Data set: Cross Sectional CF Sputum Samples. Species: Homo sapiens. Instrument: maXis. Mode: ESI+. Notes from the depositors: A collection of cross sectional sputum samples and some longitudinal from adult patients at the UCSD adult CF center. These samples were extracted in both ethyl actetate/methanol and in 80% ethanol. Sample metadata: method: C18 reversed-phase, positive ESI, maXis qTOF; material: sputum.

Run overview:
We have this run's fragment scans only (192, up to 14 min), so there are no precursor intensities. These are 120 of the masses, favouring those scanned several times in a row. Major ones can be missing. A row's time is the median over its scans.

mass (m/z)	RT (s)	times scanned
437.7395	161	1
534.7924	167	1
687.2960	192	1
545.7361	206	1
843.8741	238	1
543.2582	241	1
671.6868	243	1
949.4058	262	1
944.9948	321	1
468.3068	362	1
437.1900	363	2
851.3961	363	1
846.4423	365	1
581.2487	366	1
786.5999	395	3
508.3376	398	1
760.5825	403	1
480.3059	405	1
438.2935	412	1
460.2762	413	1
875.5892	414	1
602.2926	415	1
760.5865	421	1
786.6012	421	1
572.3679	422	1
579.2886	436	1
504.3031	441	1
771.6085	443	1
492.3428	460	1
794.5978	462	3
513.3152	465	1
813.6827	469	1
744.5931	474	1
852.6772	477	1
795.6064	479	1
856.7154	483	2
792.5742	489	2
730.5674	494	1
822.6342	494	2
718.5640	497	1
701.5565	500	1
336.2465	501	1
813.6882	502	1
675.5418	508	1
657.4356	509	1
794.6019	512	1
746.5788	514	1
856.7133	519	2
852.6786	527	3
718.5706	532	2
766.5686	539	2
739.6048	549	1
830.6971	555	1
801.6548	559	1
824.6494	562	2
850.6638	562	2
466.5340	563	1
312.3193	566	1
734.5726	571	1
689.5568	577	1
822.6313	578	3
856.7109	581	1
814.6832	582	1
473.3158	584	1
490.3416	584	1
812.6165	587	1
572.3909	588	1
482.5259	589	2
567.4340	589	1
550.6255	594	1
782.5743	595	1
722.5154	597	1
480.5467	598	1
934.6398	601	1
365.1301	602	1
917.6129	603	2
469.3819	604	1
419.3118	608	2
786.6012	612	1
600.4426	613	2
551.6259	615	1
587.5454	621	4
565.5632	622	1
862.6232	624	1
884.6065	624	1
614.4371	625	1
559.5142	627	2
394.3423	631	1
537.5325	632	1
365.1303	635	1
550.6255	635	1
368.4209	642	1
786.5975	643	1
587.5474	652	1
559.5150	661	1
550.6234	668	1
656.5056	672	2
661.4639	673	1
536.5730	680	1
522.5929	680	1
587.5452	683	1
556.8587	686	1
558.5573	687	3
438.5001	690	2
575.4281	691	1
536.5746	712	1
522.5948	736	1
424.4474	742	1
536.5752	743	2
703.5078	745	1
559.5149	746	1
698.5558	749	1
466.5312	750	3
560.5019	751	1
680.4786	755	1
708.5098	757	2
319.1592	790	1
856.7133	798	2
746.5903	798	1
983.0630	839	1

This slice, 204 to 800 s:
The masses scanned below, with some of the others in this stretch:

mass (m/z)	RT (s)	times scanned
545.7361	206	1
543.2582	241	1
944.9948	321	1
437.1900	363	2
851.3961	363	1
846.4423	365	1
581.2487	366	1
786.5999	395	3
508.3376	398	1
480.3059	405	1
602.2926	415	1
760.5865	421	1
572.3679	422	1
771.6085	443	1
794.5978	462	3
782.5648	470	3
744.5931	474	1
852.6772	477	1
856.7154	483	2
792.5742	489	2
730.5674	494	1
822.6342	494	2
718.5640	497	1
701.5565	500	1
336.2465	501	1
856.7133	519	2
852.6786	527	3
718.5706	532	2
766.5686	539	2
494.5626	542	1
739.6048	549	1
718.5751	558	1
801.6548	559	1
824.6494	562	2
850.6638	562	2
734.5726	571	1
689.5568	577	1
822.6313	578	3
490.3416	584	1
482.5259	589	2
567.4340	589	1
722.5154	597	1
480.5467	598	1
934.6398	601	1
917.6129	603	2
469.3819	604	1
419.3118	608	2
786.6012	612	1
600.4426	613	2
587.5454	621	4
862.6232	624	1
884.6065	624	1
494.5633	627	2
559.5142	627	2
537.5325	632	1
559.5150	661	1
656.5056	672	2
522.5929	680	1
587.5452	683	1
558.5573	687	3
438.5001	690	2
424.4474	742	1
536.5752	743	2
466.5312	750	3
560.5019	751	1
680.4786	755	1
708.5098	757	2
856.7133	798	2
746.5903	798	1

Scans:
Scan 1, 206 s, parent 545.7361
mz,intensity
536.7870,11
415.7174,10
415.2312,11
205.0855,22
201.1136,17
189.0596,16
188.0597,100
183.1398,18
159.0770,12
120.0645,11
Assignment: Not annotated.

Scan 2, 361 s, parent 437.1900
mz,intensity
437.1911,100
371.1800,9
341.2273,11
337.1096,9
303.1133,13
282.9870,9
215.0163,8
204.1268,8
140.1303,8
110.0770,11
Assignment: Best ion formula, uncertain: C24H30NaO6+. This scan alone may not settle the call.

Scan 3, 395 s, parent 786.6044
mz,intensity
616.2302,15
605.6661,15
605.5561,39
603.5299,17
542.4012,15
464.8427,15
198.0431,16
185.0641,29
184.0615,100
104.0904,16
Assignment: Best ion formula, uncertain: C44H85NO8P+. This scan alone may not settle the call.

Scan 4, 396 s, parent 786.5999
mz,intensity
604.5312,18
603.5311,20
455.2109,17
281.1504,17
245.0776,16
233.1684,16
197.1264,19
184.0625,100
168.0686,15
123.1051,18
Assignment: Best ion formula, uncertain: C44H85NO8P+. Much of the strong signal is not assigned to this ion.

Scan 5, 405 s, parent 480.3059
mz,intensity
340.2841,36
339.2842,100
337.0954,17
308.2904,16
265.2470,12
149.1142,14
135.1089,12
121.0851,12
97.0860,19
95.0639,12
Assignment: Best ion formula, uncertain: C23H47NO7P+.

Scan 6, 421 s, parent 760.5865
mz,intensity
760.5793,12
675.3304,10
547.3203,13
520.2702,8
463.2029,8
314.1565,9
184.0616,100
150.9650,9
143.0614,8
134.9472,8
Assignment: Tentatively the lipid PC 34:1 (C42H82NO8P, [M+H]+). This scan alone may not settle the call.
Peaks: 134.9472 = C2O5P+; 760.5793 = C42H83NO8P+ (precursor)

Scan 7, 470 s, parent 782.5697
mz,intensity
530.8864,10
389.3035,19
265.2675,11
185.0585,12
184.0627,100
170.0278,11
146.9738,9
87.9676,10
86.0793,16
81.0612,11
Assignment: Best ion formula, uncertain: C44H81NO8P+. Much of the strong signal is not assigned to this ion.

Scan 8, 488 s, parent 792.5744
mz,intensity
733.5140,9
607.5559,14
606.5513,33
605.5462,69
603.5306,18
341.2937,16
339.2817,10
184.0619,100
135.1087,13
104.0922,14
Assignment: C42H83NO10P+; most likely C42H79O10P as [M+NH4]+. No structure assigned. Class: Glycerophospholipids.
Peaks: 603.5306 = C39H71O4+

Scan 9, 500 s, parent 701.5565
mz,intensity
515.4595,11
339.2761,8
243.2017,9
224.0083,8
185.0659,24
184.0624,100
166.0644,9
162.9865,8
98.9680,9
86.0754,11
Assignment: Tentatively the lipid SM 34:2;O2 (C39H77N2O6P, [M+H]+). This scan alone may not settle the call.
Peaks: 166.0644 = C12H8N+; 339.2761 = C16H40N2O3P+; 515.4595 = C31H64O3P+ (loss of C8H14N2O3)

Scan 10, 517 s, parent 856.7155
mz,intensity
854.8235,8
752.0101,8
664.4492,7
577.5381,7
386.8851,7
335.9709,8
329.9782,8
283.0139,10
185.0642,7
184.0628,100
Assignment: Best ion formula, uncertain: C50H99NO7P+. This scan alone may not settle the call. Much of the strong signal is not assigned to this ion.

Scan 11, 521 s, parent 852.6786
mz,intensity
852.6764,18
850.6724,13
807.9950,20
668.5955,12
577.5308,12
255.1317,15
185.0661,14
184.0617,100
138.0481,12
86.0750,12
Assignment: Best ion formula, uncertain: C50H95NO7P+. This scan alone may not settle the call.

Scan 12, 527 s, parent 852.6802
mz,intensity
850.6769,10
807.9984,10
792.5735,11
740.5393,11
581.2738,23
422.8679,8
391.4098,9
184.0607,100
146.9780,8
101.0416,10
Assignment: Likely the lipid PC O-42:4 (C50H94NO7P, [M+H]+). This scan alone may not settle the call.

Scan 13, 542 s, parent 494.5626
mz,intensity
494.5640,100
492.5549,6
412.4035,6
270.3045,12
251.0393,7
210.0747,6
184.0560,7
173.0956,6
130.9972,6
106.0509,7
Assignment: Best ion formula, uncertain: C34H72N+. This scan alone may not settle the call.

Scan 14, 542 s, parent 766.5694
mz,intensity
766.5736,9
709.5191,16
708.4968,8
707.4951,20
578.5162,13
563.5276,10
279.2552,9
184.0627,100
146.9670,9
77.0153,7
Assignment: Best ion formula, uncertain: C44H81NO7P+. This scan alone may not settle the call. Much of the strong signal is not assigned to this ion.

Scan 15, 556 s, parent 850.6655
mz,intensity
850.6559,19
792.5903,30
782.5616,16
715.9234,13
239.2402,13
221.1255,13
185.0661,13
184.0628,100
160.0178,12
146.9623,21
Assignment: Best ion formula, uncertain: C50H93NO7P+. This scan alone may not settle the call. Much of the strong signal is not assigned to this ion.

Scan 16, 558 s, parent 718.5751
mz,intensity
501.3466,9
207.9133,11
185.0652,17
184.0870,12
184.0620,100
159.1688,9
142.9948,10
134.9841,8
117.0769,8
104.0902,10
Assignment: Best ion formula, uncertain: C40H81NO7P+. This scan alone may not settle the call.

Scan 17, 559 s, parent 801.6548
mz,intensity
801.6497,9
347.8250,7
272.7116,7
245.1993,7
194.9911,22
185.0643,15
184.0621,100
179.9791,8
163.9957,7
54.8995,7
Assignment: Best ion formula, uncertain: C46H91NO7P+. The selected precursor is its M+1 isotope peak.

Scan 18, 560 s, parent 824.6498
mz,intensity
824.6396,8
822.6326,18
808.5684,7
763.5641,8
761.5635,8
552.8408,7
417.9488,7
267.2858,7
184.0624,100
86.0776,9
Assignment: Best ion formula, uncertain: C48H91NO7P+. This scan alone may not settle the call. Much of the strong signal is not assigned to this ion.

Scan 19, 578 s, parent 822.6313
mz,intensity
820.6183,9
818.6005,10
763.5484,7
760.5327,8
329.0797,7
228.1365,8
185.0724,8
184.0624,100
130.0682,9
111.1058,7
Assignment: Best ion formula, uncertain: C48H89NO7P+. This scan alone may not settle the call. Much of the strong signal is not assigned to this ion.

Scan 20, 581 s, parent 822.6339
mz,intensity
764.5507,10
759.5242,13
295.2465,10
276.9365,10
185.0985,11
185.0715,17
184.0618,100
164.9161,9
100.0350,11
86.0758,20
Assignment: Best ion formula, uncertain: C48H89NO7P+. This scan alone may not settle the call.

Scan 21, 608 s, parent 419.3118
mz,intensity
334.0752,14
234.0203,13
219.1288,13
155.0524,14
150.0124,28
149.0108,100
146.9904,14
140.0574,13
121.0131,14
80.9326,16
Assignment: Best ion formula, uncertain: C26H43O4+. This scan alone may not settle the call. Much of the strong signal is not assigned to this ion.

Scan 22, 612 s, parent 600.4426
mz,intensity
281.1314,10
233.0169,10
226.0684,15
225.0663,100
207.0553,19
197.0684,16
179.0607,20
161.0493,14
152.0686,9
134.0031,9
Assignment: Best ion formula, uncertain: C33H62NO8+. This scan alone may not settle the call. Much of the strong signal is not assigned to this ion.

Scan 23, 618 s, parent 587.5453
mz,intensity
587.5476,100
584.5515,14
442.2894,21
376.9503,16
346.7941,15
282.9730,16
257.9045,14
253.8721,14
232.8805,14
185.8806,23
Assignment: Best ion formula, uncertain: C36H72N2NaO2+. This ion alone may not settle the call. Much of the strong signal is not assigned to this ion.

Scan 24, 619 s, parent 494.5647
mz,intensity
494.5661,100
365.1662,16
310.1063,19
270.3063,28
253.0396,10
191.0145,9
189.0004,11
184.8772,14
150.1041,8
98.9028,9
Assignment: Best ion formula, uncertain: C34H72N+. This scan alone may not settle the call.

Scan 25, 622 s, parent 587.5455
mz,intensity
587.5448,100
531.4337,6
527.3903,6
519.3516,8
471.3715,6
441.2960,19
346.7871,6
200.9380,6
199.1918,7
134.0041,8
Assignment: Best ion formula, uncertain: C36H72N2NaO2+. This ion alone may not settle the call.

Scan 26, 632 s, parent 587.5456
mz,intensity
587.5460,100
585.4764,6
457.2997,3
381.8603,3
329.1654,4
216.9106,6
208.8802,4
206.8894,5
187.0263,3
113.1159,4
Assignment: Best ion formula, uncertain: C36H72N2NaO2+. This ion alone may not settle the call.

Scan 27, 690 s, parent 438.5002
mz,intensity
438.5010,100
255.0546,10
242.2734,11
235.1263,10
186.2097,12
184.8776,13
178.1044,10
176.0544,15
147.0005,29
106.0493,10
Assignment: Best ion formula, uncertain: C30H64N+. This scan alone may not settle the call.

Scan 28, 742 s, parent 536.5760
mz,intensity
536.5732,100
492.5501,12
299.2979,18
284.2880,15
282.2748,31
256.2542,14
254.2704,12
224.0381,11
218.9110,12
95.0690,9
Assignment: Best ion formula, uncertain: C36H74NO+. This scan alone may not settle the call. Much of the strong signal is not assigned to this ion.

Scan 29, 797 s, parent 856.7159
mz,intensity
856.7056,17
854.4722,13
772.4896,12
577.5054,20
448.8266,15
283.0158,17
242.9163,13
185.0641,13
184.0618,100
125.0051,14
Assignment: Best ion formula, uncertain: C50H99NO7P+. The call may need more than this one scan.

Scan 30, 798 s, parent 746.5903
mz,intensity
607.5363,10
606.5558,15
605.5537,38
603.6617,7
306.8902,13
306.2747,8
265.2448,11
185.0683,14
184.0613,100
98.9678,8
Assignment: Best ion formula, uncertain: C45H80NO7+. This scan alone may not settle the call.
Peaks: 185.0683 = C8H11NO4+•

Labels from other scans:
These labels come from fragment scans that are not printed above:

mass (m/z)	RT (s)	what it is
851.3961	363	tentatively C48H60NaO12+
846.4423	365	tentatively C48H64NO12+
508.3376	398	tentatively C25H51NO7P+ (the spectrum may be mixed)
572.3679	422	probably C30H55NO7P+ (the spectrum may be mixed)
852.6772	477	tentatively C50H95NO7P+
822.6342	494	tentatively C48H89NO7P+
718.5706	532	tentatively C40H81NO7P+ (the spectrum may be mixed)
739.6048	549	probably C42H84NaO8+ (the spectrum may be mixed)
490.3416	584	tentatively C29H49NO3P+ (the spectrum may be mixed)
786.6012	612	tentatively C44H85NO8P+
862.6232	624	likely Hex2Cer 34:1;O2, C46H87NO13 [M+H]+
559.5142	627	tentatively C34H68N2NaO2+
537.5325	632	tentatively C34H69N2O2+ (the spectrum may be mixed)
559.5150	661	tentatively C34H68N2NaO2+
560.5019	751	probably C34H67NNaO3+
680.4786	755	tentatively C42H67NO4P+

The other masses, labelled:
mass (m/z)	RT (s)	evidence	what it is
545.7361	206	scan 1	unlabelled
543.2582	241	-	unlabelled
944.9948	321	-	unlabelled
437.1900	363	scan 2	tentatively C24H30NaO6+
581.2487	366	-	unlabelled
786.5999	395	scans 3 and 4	tentatively C44H85NO8P+
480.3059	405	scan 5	tentatively C23H47NO7P+
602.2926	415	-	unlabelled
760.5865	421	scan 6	tentatively PC 34:1, C42H82NO8P [M+H]+
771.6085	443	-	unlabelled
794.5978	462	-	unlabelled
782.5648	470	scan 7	tentatively C44H81NO8P+ (the spectrum may be mixed)
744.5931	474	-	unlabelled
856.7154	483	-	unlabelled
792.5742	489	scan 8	probably C42H79O10P [M+NH4]+
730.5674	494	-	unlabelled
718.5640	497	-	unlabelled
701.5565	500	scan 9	tentatively SM 34:2;O2, C39H77N2O6P [M+H]+
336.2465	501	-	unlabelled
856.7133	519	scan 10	tentatively C50H99NO7P+ (the spectrum may be mixed)
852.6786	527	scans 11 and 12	likely PC O-42:4, C50H94NO7P [M+H]+
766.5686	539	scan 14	tentatively C44H81NO7P+ (the spectrum may be mixed)
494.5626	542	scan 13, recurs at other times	tentatively C34H72N+ (perhaps background, or a peak's tail)
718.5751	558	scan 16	tentatively C40H81NO7P+
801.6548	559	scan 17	perhaps an isotope peak of C46H91NO7P+
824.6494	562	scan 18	tentatively C48H91NO7P+ (the spectrum may be mixed)
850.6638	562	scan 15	tentatively C50H93NO7P+ (the spectrum may be mixed)
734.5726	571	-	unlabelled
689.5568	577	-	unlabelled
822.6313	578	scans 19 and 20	tentatively C48H89NO7P+ (the spectrum may be mixed)
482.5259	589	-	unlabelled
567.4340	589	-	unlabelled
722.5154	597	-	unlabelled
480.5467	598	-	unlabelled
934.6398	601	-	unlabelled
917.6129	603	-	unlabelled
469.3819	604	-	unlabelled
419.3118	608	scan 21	tentatively C26H43O4+ (the spectrum may be mixed)
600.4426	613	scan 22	tentatively C33H62NO8+ (the spectrum may be mixed)
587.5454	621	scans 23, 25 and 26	tentatively C36H72N2NaO2+ (the spectrum may be mixed)
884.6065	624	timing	probably [M+Na]+ of the molecule that gives 862.6232 (likely Hex2Cer 34:1;O2)
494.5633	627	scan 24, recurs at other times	tentatively C34H72N+ (perhaps background, or a peak's tail)
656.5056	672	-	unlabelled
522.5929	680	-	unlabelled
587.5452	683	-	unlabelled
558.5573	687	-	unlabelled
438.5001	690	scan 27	tentatively C30H64N+
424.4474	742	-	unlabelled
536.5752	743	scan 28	tentatively C36H74NO+ (the spectrum may be mixed)
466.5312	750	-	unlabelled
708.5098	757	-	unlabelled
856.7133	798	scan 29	tentatively C50H99NO7P+
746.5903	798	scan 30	tentatively C45H80NO7+

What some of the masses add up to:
- At 624 s, 2 masses probably come from one molecule, likely Hex2Cer 34:1;O2 (C46H87NO13): 862.6232 [M+H]+ and 884.6065 [M+Na]+.